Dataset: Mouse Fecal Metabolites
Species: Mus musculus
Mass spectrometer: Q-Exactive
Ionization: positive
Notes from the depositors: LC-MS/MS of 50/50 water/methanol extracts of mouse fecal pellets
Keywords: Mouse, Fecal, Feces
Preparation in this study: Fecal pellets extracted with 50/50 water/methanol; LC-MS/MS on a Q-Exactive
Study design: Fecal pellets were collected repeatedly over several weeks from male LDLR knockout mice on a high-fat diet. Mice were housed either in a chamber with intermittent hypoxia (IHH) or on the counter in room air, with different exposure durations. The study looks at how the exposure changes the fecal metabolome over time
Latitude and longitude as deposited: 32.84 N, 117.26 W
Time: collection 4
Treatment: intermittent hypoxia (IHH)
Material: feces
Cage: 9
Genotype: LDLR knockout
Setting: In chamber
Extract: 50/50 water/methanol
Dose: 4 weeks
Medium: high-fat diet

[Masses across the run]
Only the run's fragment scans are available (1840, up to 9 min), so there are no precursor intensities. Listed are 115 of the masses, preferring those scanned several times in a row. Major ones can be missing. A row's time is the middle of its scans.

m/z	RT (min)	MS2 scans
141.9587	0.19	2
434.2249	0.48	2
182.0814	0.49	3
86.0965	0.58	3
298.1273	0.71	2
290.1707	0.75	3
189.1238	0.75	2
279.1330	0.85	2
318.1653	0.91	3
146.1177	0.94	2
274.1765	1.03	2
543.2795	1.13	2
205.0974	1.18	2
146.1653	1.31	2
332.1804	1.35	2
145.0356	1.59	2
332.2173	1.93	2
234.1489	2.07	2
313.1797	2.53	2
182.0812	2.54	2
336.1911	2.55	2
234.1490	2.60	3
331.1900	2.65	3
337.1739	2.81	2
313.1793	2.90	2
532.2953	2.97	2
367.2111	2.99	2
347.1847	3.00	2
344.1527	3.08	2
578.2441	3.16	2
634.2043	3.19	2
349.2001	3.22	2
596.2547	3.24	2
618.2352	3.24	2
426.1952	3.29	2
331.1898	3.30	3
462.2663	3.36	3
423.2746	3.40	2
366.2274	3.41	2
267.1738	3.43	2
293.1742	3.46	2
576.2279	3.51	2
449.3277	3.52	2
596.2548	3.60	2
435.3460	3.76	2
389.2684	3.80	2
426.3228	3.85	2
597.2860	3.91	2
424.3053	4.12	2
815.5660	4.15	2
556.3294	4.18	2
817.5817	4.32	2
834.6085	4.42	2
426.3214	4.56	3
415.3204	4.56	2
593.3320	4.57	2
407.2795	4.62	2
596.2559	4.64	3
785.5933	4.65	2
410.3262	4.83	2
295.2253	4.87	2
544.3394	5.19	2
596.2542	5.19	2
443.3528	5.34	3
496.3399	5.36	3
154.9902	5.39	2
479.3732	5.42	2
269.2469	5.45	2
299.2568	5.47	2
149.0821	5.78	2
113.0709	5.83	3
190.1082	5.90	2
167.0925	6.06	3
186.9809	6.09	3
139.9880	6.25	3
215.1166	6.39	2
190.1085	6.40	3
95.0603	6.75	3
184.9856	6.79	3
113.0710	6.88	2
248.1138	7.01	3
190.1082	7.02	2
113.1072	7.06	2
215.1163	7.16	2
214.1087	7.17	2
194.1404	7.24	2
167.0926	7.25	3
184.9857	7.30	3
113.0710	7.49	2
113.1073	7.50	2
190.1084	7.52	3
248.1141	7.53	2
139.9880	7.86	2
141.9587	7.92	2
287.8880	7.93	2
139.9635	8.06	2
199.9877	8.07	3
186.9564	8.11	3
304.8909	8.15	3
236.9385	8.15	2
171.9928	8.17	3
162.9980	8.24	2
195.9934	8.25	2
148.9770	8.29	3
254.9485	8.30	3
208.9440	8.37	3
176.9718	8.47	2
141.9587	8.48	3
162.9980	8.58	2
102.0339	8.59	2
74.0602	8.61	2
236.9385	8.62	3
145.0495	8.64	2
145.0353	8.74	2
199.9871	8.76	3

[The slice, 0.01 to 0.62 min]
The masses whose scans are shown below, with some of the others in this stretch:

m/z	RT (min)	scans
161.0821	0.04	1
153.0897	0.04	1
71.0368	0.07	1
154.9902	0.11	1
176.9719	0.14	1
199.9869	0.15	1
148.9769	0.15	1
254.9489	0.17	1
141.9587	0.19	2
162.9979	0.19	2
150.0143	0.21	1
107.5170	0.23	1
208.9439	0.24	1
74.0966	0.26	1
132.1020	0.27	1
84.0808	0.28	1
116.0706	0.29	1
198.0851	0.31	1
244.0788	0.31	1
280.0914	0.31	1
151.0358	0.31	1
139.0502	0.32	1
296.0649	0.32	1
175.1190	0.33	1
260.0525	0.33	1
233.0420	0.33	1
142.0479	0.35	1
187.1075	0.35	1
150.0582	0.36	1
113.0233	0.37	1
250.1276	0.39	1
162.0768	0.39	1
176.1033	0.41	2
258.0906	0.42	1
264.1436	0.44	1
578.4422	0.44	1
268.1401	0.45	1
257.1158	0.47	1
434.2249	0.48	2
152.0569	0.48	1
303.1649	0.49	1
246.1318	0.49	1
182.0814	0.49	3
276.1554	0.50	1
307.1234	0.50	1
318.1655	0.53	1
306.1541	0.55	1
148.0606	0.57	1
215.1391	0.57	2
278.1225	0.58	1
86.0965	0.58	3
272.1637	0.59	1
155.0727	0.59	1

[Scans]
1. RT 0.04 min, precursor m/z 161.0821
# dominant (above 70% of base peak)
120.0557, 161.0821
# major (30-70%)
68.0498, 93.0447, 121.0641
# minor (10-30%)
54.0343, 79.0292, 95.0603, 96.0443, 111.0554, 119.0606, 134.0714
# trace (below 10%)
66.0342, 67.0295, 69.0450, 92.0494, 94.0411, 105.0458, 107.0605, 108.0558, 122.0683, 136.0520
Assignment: Composition C8H9N4+; not identified further.
Peaks: 54.0343 C3H4N+; 66.0342 C4H4N+ (C4H5N3 lost); 67.0295 C3H3N2+ (C5H6N2 lost); 68.0498 C4H6N+ (C4H3N3 lost); 69.0450 C3H5N2+ (C5H4N2 lost); 79.0292 C4H3N2+ (C4H6N2 lost); 92.0494 C6H6N+ (C2H3N3 lost); 93.0447 C5H5N2+ (C3H4N2 lost); 94.0411 C4H4N3+ (C4H5N lost); 95.0603 C5H7N2+ (C3H2N2 lost); 107.0605 C6H7N2+ (C2H2N2 lost); 108.0558 C5H6N3+ (C3H3N lost); 119.0606 C7H7N2+ (CH2N2 lost); 120.0557 C6H6N3+ (C2H3N lost); 121.0641 C6H7N3+•; 134.0714 C7H8N3+ (HCN lost); 161.0821 C8H9N4+ (precursor)

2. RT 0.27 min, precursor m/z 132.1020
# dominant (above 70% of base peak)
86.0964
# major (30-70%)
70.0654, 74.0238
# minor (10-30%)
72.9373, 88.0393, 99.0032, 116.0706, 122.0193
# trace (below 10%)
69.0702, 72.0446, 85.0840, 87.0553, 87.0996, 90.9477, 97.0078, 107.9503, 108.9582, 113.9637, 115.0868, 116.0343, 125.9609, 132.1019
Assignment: Composition C6H14NO2+; not identified further. Class: Carboxylic acids and derivatives. May be an in-source fragment.
Peaks: 69.0702 C5H9+ (CH5NO2 lost); 70.0654 C4H8N+ (C2H6O2 lost); 74.0238 C2H4NO2+ (C4H10 lost); 86.0964 C5H12N+ (CH2O2 lost); 88.0393 C3H6NO2+ (C3H8 lost); 116.0706 C5H10NO2+ (CH4 lost); 132.1019 C6H14NO2+ (precursor)

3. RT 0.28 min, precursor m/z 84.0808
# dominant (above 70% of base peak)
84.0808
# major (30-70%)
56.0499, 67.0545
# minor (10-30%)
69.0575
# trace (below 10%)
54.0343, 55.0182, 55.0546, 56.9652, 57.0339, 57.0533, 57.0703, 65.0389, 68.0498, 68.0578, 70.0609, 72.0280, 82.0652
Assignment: Composition C5H10N+; not identified further.
Peaks: 56.0499 C3H6N+ (C2H4 lost); 57.0703 C4H9+ (HCN lost); 67.0545 C5H7+ (NH3 lost); 68.0498 C4H6N+ (CH4 lost); 84.0808 C5H10N+ (precursor)

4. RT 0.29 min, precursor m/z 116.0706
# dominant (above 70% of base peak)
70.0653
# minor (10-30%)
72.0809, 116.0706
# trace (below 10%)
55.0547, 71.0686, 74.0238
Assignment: Composition C5H10NO2+; not identified further. Class: Carboxylic acids and derivatives. May be an in-source fragment.
Peaks: 70.0653 C4H8N+ (CH2O2 lost); 72.0809 C4H10N+ (CO2 lost); 116.0706 C5H10NO2+ (precursor)

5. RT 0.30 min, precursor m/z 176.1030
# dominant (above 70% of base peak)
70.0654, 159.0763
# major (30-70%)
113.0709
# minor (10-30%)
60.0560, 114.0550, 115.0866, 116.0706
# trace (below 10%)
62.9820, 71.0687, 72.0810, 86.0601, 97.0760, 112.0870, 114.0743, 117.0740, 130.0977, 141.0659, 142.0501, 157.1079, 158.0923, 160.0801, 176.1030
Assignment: Citrulline, C6H13N3O3, [M+H]+, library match (level 2). SMILES NC(=O)NCCCC(N)C(=O)O Regioisomers cannot be ruled out by MS2. Compound class: Organic acids and derivatives > Carboxylic acids and derivatives.
Peaks: 70.0654 C4H8N+; 86.0601 C4H8NO+ (C2H6N2O2 lost); 97.0760 C5H9N2+ (CH5NO3 lost); 113.0709 C5H9N2O+ (CH5NO2 lost); 114.0550 C5H8NO2+ (CH6N2O lost); 115.0866 C5H11N2O+ (CH3NO2 lost); 116.0706 C5H10NO2+ (piece *CCCC(N)C(=O)O); 130.0977 C5H12N3O+ (CH2O2 lost); 141.0659 C6H9N2O2+ (H2O + NH3 lost); 159.0763 C6H11N2O3+ (NH3 lost); 176.1030 C6H14N3O3+ (precursor)

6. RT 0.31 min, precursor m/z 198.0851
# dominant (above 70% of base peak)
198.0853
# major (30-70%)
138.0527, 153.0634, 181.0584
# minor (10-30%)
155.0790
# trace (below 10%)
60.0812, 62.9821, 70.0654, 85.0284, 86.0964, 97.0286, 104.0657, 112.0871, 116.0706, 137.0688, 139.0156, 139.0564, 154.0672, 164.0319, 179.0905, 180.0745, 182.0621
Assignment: C6H13N3O3, seen as [M+Na]+. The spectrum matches Citrulline, NC(=O)NCCCC(N)C(=O)O (MSI level 2). Belongs to Organic acids and derivatives > Carboxylic acids and derivatives.
Peaks: 137.0688 C5H10N2NaO+ (CH3NO2 lost); 138.0527 C5H9NNaO2+ (CH4N2O lost); 153.0634 C5H10N2NaO2+ (CH3NO lost); 155.0790 C5H12N2NaO2+ (HNCO lost); 180.0745 C6H11N3NaO2+ (H2O lost); 181.0584 C6H10N2NaO3+ (NH3 lost); 198.0853 C6H13N3NaO3+ (precursor)

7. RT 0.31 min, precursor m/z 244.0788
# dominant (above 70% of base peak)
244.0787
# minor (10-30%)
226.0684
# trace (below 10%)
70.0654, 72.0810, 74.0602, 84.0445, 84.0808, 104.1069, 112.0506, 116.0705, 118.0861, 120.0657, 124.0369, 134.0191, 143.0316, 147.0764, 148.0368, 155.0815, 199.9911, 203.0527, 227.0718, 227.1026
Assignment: Ion C8H15NNaO6+, likely [M+Na]+ of C8H15NO6; structure open. Class: Organooxygen compounds.
Possible structures for C8H15NO6 [M+Na]+ (probability): C=C(O)NC1C(O)OC(CO)C(O)C1O (0.09); N-Acetyl-D-Mannosamine, CC(=O)NC(C=O)C(O)C(O)C(O)CO (0.04); not listed (0.87)
Peaks: 70.0654 C4H8N+; 72.0810 C4H10N+; 84.0445 C4H6NO+; 84.0808 C5H10N+; 104.1069 C5H14NO+; 116.0705 C5H10NO2+; 118.0861 C5H12NO2+; 120.0657 C4H10NO3+; 124.0369 C4H7NNaO2+; 143.0316 C4H8NaO4+; 203.0527 C6H12NaO6+ (C2H3N lost); 226.0684 C8H13NNaO5+ (H2O lost); 244.0787 C8H15NNaO6+ (precursor)

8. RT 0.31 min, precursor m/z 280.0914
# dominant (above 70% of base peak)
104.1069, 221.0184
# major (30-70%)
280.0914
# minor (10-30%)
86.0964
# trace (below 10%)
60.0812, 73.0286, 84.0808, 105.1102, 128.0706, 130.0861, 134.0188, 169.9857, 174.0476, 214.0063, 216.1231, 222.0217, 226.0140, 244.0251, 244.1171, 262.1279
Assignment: Glycero-3-phosphocholine, C[N+](C)(C)CCOP(=O)([O-])OCC(O)CO; C8H20NO6P, [M+Na]+. No standard was run. Class: Glycerophospholipids.
Possible structures for C8H20NO6P [M+Na]+ (probability): Glycero-3-phosphocholine, C[N+](C)(C)CCOP(=O)([O-])OCC(O)CO (0.97); not listed (0.03)
Peaks: 86.0964 C5H12N+; 104.1069 C5H14NO+ choline; 221.0184 C5H11NaO6P+ (piece *CCOP(=O)([O-])OCC(O)CO); 280.0914 C8H20NNaO6P+ (precursor)

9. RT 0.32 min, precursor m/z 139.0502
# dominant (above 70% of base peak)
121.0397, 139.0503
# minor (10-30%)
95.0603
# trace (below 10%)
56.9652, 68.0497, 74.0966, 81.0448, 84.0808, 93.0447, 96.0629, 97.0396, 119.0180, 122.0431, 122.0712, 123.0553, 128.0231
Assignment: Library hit: Urocanic acid; C6H6N2O2; [M+H]+; O=C(O)C=Cc1c[nH]cn1. No standard was run, so an isomer is possible. Belongs to Organoheterocyclic compounds / Azoles.
Peaks: 93.0447 C5H5N2+ (CH2O2 lost); 95.0603 C5H7N2+ (CO2 lost); 97.0396 C4H5N2O+ (C2H2O lost); 121.0397 C6H5N2O+ (H2O lost); 139.0503 C6H7N2O2+ (precursor)

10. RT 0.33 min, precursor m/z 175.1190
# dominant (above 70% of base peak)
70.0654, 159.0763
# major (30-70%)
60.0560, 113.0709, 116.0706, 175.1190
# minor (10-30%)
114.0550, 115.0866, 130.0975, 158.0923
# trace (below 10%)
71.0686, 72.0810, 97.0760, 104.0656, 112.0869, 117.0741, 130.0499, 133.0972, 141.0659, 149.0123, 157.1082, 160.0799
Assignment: Arginine, NC(N)=NCCCC(N)C(=O)O; C6H14N4O2, [M+H]+. No standard was run. Class: Carboxylic acids and derivatives.
Possible structures for C6H14N4O2 [M+H]+ (probability): Arginine, NC(N)=NCCCC(N)C(=O)O (0.92); not listed (0.08)
Peaks: 70.0654 C4H8N+; 112.0869 C5H10N3+ (CH5NO2 lost); 113.0709 C5H9N2O+ (CH6N2O lost); 114.0550 C5H8NO2+ (CH7N3 lost); 115.0866 C5H11N2O+ (CH4N2O lost); 116.0706 C5H10NO2+ (piece *CCCC(N)C(=O)O); 130.0975 C5H12N3O+ (CH3NO lost); 158.0923 C6H12N3O2+ (NH3 lost); 175.1190 C6H15N4O2+ (precursor)

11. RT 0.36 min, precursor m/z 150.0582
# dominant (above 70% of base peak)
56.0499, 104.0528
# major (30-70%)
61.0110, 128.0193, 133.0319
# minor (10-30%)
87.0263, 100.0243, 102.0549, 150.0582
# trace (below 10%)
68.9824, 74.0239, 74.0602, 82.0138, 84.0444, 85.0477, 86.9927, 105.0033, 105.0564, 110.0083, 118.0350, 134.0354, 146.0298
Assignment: [M+H]+ of C5H11NO2S. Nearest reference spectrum Methionine, CSCCC(N)C(=O)O; the fit is partial, so an isomer is as likely. Compound class: Organic acids and derivatives > Carboxylic acids and derivatives.
Peaks: 56.0499 C3H6N+ (C2H6O2S lost); 61.0110 C2H5S+ (C3H7NO2 lost); 74.0239 C2H4NO2+ (C3H8S lost); 74.0602 C3H8NO+ (C2H4OS lost); 84.0444 C4H6NO+; 87.0263 C4H7S+ (CH5NO2 lost); 102.0549 C4H8NO2+ (CH4S lost); 104.0528 C4H10NS+ (CH2O2 lost); 133.0319 C5H9O2S+ (NH3 lost); 150.0582 C5H12NO2S+ (precursor)

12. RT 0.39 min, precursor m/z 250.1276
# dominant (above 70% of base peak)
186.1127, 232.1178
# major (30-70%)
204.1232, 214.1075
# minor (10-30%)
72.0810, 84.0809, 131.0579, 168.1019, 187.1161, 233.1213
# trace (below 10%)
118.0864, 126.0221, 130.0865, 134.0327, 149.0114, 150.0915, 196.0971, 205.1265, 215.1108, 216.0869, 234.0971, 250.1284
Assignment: Ion C10H20NO6+, likely [M+H]+ of C10H19NO6; structure open. Class: Carboxylic acids and derivatives.
Possible structures for C10H19NO6 [M+H]+ (probability): CC(C)C(NCC1(O)OCC(O)C1O)C(=O)O (in silico) (0.14); CC(C)C(NCC(=O)C(O)C(O)CO)C(=O)O (0.13); O=C(O)CCCCNCC1(O)OCC(O)C1O (0.04); not listed (0.69)
Peaks: 72.0810 C4H10N+; 84.0809 C5H10N+; 118.0864 C5H12NO2+; 130.0865 C6H12NO2+; 150.0915 C9H12NO+; 168.1019 C9H14NO2+; 186.1127 C9H16NO3+ (CH2O2 + H2O lost); 196.0971 C10H14NO3+ (3 H2O lost); 204.1232 C9H18NO4+ (CH2O2 lost); 214.1075 C10H16NO4+ (2 H2O lost); 216.0869 C9H14NO5+; 232.1178 C10H18NO5+ (H2O lost); 234.0971 C9H16NO6+ (CH4 lost); 250.1284 C10H20NO6+ (precursor)

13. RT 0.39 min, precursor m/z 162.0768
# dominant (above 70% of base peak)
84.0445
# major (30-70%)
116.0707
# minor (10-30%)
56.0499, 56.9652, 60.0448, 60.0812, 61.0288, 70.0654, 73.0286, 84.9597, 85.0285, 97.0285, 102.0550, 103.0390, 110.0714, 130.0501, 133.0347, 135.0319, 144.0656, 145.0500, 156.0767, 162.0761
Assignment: Ion C6H12NO4+, likely [M+H]+ of C6H11NO4; structure open.
Possible structures for C6H11NO4 [M+H]+ (probability): Glutamic acid gamma methyl ester, COC(=O)CCC(N)C(=O)O (0.48); Aminoadipate, NC(CCCC(=O)O)C(=O)O (0.04); not listed (0.48)
Peaks: 56.0499 C3H6N+; 60.0448 C2H6NO+; 60.0812 C3H10N+; 61.0288 C2H5O2+; 70.0654 C4H8N+ (C2H4O4 lost); 73.0286 C3H5O2+ (C3H7NO2 lost); 84.0445 C4H6NO+ (C2H6O3 lost); 85.0285 C4H5O2+ (C2H7NO2 lost); 97.0285 C5H5O2+; 102.0550 C4H8NO2+ (C2H4O2 lost); 103.0390 C4H7O3+ (C2H5NO lost); 116.0707 C5H10NO2+ (CH2O2 lost); 130.0501 C5H8NO3+ (CH4O lost); 144.0656 C6H10NO3+ (H2O lost); 145.0500 C6H9O4+ (NH3 lost); 162.0761 C6H12NO4+ (precursor)

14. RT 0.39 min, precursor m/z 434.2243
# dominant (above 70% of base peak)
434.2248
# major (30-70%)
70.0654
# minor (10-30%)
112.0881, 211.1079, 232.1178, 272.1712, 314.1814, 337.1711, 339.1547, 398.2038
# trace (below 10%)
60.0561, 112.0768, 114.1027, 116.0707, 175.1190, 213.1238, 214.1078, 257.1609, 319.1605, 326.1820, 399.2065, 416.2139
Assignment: Ion C17H32N5O8+, likely [M+H]+ of C17H31N5O8; structure open. Class: Carboxylic acids and derivatives.
Peaks: 70.0654 C4H8N+; 112.0768 C6H10NO+; 114.1027 C5H12N3+; 116.0707 C5H10NO2+; 175.1190 C6H15N4O2+; 211.1079 C10H15N2O3+; 213.1238 C10H17N2O3+; 257.1609 C11H21N4O3+; 272.1712 C11H22N5O3+; 319.1605 C12H23N4O6+; 337.1711 C12H25N4O7+ (C5H7NO lost); 339.1547 C16H23N2O6+; 398.2038 C17H28N5O6+ (2 H2O lost); 416.2139 C17H30N5O7+ (H2O lost); 434.2248 C17H32N5O8+ (precursor)

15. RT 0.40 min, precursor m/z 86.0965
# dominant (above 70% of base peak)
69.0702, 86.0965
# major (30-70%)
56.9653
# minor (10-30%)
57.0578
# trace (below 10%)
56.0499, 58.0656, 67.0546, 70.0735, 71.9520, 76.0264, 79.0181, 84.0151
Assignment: Composition C5H12N+; not identified further.
Possible structures (probability): 1-amino-2-methylbutan-2-ol, CCC(C)(O)CN as [M+H-H2O]+ (0.05); 2-methylbutan-1-imine, CCC(C)C=N as [M+H]+ (0.05); not listed (0.90)
Peaks: 56.0499 C3H6N+ (C2H6 lost); 58.0656 C3H8N+ (C2H4 lost); 69.0702 C5H9+ (NH3 lost); 86.0965 C5H12N+ (precursor)

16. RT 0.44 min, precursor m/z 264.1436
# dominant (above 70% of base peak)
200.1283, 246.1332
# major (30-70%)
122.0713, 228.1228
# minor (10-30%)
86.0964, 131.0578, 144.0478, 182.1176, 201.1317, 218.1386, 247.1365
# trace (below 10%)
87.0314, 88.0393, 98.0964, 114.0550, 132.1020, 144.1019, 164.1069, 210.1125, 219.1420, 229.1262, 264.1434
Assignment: Ion C11H22NO6+, likely [M+H]+ of C11H21NO6; structure open. Class: Carboxylic acids and derivatives.
Possible structures for C11H21NO6 [M+H]+ (probability): CC(C)CC(NCC(=O)C(O)C(O)CO)C(=O)O (0.19); CC(C)CC(NCC1(O)OCC(O)C1O)C(=O)O (in silico) (0.06); not listed (0.75)
Peaks: 86.0964 C5H12N+; 88.0393 C3H6NO2+; 98.0964 C6H12N+; 114.0550 C5H8NO2+; 132.1020 C6H14NO2+; 144.1019 C7H14NO2+; 164.1069 C10H14NO+; 182.1176 C10H16NO2+; 200.1283 C10H18NO3+ (CH2O2 + H2O lost); 210.1125 C11H16NO3+ (3 H2O lost); 218.1386 C10H20NO4+ (CH2O2 lost); 228.1228 C11H18NO4+ (2 H2O lost); 246.1332 C11H20NO5+ (H2O lost); 264.1434 C11H22NO6+ (precursor)

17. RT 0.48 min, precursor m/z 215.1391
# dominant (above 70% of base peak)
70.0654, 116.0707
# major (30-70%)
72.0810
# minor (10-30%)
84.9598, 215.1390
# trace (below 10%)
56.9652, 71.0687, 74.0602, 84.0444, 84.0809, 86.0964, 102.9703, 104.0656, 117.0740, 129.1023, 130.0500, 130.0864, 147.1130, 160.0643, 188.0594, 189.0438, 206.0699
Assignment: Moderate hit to Valylproline, CC(C)C(N)C(=O)N1CCCC1C(=O)O; C10H18N2O3 as [M+H]+. The formula is firmer than the structure. Ambiguous: H-Pro-Val-OH (CC(C)C(NC(=O)C1CCCN1)C(=O)O) fits too. Belongs to Organic acids and derivatives > Carboxylic acids and derivatives.
Peaks: 70.0654 C4H8N+; 72.0810 C4H10N+; 74.0602 C3H8NO+; 84.0444 C4H6NO+; 84.0809 C5H10N+; 86.0964 C5H12N+; 116.0707 C5H10NO2+ (C5H9NO lost); 129.1023 C6H13N2O+ (C4H6O2 lost); 130.0864 C6H12NO2+ (C4H7NO lost); 147.1130 C6H15N2O2+ (C4H4O lost); 215.1390 C10H19N2O3+ (precursor)

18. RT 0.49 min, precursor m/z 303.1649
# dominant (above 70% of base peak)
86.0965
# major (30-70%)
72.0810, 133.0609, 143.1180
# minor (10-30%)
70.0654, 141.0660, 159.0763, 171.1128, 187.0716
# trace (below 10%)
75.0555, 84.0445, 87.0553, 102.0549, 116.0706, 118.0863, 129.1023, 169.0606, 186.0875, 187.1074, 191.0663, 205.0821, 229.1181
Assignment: Ion C12H23N4O5+, likely [M+H]+ of C12H22N4O5; structure open. Class: Polypeptides.
Peaks: 70.0654 C4H8N+; 72.0810 C4H10N+; 75.0555 C2H7N2O+; 84.0445 C4H6NO+; 86.0965 C5H12N+; 87.0553 C3H7N2O+; 102.0549 C4H8NO2+; 116.0706 C5H10NO2+; 118.0863 C5H12NO2+; 129.1023 C6H13N2O+; 133.0609 C4H9N2O3+; 141.0660 C6H9N2O2+; 143.1180 C7H15N2O+; 159.0763 C6H11N2O3+; 169.0606 C7H9N2O3+; 171.1128 C8H15N2O2+; 186.0875 C7H12N3O3+; 187.0716 C7H11N2O4+; 187.1074 C8H15N2O3+; 191.0663 C6H11N2O5+; 205.0821 C7H13N2O5+ (C5H10N2 lost); 229.1181 C10H17N2O4+ (C2H6N2O lost)

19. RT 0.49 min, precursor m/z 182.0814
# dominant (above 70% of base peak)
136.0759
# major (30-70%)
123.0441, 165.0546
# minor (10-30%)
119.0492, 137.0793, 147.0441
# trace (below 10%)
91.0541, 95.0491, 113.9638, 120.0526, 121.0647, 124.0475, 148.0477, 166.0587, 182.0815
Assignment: Neutral formula C9H11NO3 ([M+H]+); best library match Tyrosine, SMILES NC(Cc1ccc(O)cc1)C(=O)O. Belongs to Carboxylic acids and derivatives.
Peaks: 91.0541 C7H7+ (C2H5NO3 lost); 95.0491 C6H7O+ (C3H5NO2 lost); 119.0492 C8H7O+ (CH5NO2 lost); 121.0647 C8H9O+ (CH3NO2 lost); 123.0441 C7H7O2+ (C2H5NO lost); 136.0759 C8H10NO+ (CH2O2 lost); 147.0441 C9H7O2+ (H2O + NH3 lost); 165.0546 C9H9O3+ (NH3 lost); 182.0815 C9H12NO3+ (precursor)

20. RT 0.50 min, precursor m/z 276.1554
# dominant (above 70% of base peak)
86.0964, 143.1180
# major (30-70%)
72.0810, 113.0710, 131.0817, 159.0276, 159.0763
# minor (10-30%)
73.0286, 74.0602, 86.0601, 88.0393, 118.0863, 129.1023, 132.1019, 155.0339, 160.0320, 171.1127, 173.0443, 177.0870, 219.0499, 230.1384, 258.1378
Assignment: Ion C11H22N3O5+, likely [M+H]+ of C11H21N3O5; structure open.
Possible structures for C11H21N3O5 [M+H]+ (probability): Gly-Ile-Ser, CCC(C)C(NC(=O)CN)C(=O)NC(CO)C(=O)O (0.08); Gly-Leu-Ser, CC(C)CC(NC(=O)CN)C(=O)NC(CO)C(=O)O (0.04); not listed (0.88)
Peaks: 72.0810 C4H10N+; 73.0286 C3H5O2+; 74.0602 C3H8NO+; 86.0601 C4H8NO+; 86.0964 C5H12N+; 88.0393 C3H6NO2+; 113.0710 C5H9N2O+; 118.0863 C5H12NO2+; 129.1023 C6H13N2O+; 131.0817 C5H11N2O2+; 132.1019 C6H14NO2+; 143.1180 C7H15N2O+; 159.0763 C6H11N2O3+; 171.1127 C8H15N2O2+; 173.0443 C7H9O5+; 177.0870 C6H13N2O4+ (C5H9NO lost)

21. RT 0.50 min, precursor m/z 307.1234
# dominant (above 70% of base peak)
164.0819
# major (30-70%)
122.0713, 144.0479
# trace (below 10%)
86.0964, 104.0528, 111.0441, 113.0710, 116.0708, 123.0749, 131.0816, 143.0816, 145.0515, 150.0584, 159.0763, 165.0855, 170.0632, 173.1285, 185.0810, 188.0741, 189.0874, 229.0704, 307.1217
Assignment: Ion C14H19N4O2S+, likely [M]+ of C14H19N4O2S; structure open. Class: Diazines.
Possible structures for C14H19N4O2S [M]+ (probability): CC(=O)Nc1nc(C)ncc1C[n+]1csc(CCO)c1C (in silico) (0.20); CC(=O)OCCc1sc[n+](Cc2cnc(C)nc2N)c1C (0.07); not listed (0.73)
Peaks: 86.0964 C5H12N+; 111.0441 C6H7O2+; 113.0710 C5H9N2O+; 122.0713 C6H8N3+; 144.0479 C6H10NOS+; 150.0584 C5H12NO2S+; 164.0819 C8H10N3O+; 188.0741 C8H14NO2S+; 229.0704 C11H9N4O2+; 307.1217 C14H19N4O2S+ (precursor)

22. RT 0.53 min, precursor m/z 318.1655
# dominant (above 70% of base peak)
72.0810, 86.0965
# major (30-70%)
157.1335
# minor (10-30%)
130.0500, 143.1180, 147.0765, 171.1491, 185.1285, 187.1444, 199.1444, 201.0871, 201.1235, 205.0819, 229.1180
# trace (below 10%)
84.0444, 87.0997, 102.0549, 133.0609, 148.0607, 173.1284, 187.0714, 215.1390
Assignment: Ion C13H24N3O6+, likely [M+H]+ of C13H23N3O6; structure open. Class: Polypeptides.
Peaks: 72.0810 C4H10N+; 84.0444 C4H6NO+; 86.0965 C5H12N+; 102.0549 C4H8NO2+; 130.0500 C5H8NO3+; 133.0609 C4H9N2O3+; 143.1180 C7H15N2O+; 147.0765 C5H11N2O3+; 148.0607 C5H10NO4+; 157.1335 C8H17N2O+; 171.1491 C9H19N2O+; 173.1284 C8H17N2O2+; 185.1285 C9H17N2O2+; 187.0714 C7H11N2O4+; 187.1444 C9H19N2O2+; 199.1444 C10H19N2O2+; 201.0871 C8H13N2O4+; 201.1235 C9H17N2O3+; 205.0819 C7H13N2O5+; 215.1390 C10H19N2O3+; 229.1180 C10H17N2O4+ (C3H7NO2 lost)

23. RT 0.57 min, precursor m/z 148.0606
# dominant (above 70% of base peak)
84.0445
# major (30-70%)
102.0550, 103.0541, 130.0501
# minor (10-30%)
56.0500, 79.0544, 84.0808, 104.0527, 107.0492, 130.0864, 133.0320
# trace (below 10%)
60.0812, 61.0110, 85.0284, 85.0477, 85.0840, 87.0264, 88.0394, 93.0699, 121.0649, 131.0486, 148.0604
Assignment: glutamic acid, NC(CCC(=O)O)C(=O)O; C5H9NO4, [M+H]+. No standard was run. Class: Carboxylic acids and derivatives.
Possible structures for C5H9NO4 [M+H]+ (probability): glutamic acid, NC(CCC(=O)O)C(=O)O (0.95); not listed (0.05)
Peaks: 56.0500 C3H6N+ (C2H4O4 lost); 84.0445 C4H6NO+ (CH2O2 + H2O lost); 102.0550 C4H8NO2+ (CH2O2 lost); 130.0501 C5H8NO3+ (H2O lost); 148.0604 C5H10NO4+ (precursor)

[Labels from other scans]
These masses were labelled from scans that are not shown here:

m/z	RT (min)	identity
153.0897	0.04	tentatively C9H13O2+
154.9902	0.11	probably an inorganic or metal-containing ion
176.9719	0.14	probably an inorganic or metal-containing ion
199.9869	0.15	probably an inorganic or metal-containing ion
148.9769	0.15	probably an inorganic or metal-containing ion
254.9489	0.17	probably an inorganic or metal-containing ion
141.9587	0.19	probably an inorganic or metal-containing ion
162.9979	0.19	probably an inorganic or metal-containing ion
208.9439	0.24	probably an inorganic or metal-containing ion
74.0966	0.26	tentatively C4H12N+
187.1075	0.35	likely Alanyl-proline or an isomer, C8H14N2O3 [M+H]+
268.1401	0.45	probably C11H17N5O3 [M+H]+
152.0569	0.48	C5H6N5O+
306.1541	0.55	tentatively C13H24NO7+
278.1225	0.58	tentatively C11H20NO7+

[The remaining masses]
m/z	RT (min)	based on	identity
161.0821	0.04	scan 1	C8H9N4+
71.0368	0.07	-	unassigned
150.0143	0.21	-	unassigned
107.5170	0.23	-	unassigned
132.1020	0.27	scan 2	C6H14NO2+
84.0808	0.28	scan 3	C5H10N+
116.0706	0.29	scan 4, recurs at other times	C5H10NO2+ (perhaps background, or a peak's tail)
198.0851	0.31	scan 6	putatively Citrulline, C6H13N3O3 [M+Na]+
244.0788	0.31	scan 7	probably C8H15NO6 [M+Na]+
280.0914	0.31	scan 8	Glycero-3-phosphocholine, C8H20NO6P [M+Na]+
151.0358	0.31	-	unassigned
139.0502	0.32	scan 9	putatively Urocanic acid, C6H6N2O2 [M+H]+
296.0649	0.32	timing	probably [M+K]+ of the molecule that gives 280.0914 (Glycero-3-phosphocholine)
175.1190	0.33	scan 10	Arginine, C6H14N4O2 [M+H]+
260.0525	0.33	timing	probably [M+K]+ of the molecule that gives 244.0788 (C8H15NO6)
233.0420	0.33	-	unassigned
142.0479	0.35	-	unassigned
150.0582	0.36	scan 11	tentatively Methionine or an isomer, C5H11NO2S [M+H]+
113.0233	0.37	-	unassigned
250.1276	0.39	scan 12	probably C10H19NO6 [M+H]+
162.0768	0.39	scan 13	probably C6H11NO4 [M+H]+
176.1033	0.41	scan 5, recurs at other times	putatively Citrulline, C6H13N3O3 [M+H]+ (perhaps background, or a peak's tail)
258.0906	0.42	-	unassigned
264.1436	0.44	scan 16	probably C11H21NO6 [M+H]+
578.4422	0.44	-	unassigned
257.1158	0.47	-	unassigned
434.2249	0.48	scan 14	probably C17H31N5O8 [M+H]+
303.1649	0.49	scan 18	probably C12H22N4O5 [M+H]+
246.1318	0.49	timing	probably [M+H-H2O]+ of the molecule that gives 264.1436 (C11H21NO6)
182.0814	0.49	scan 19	putatively Tyrosine, C9H11NO3 [M+H]+
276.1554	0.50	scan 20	probably C11H21N3O5 [M+H]+
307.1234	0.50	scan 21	probably C14H19N4O2S [M]+
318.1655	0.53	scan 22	probably C13H23N3O6 [M+H]+
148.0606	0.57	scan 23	glutamic acid, C5H9NO4 [M+H]+
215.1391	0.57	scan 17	tentatively Valylproline or an isomer, C10H18N2O3 [M+H]+
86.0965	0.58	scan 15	C5H12N+
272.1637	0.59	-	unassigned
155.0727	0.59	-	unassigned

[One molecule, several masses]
- At 0.31 min, 2 masses probably come from one molecule, C8H15NO6: 244.0788 [M+Na]+ and 260.0525 [M+K]+.
- At 0.31 min, 2 masses probably come from one molecule, Glycero-3-phosphocholine (C8H20NO6P): 280.0914 [M+Na]+ and 296.0649 [M+K]+.
- At 0.44 min, 2 masses probably come from one molecule, C11H21NO6: 264.1436 [M+H]+ and 246.1318 [M+H-H2O]+.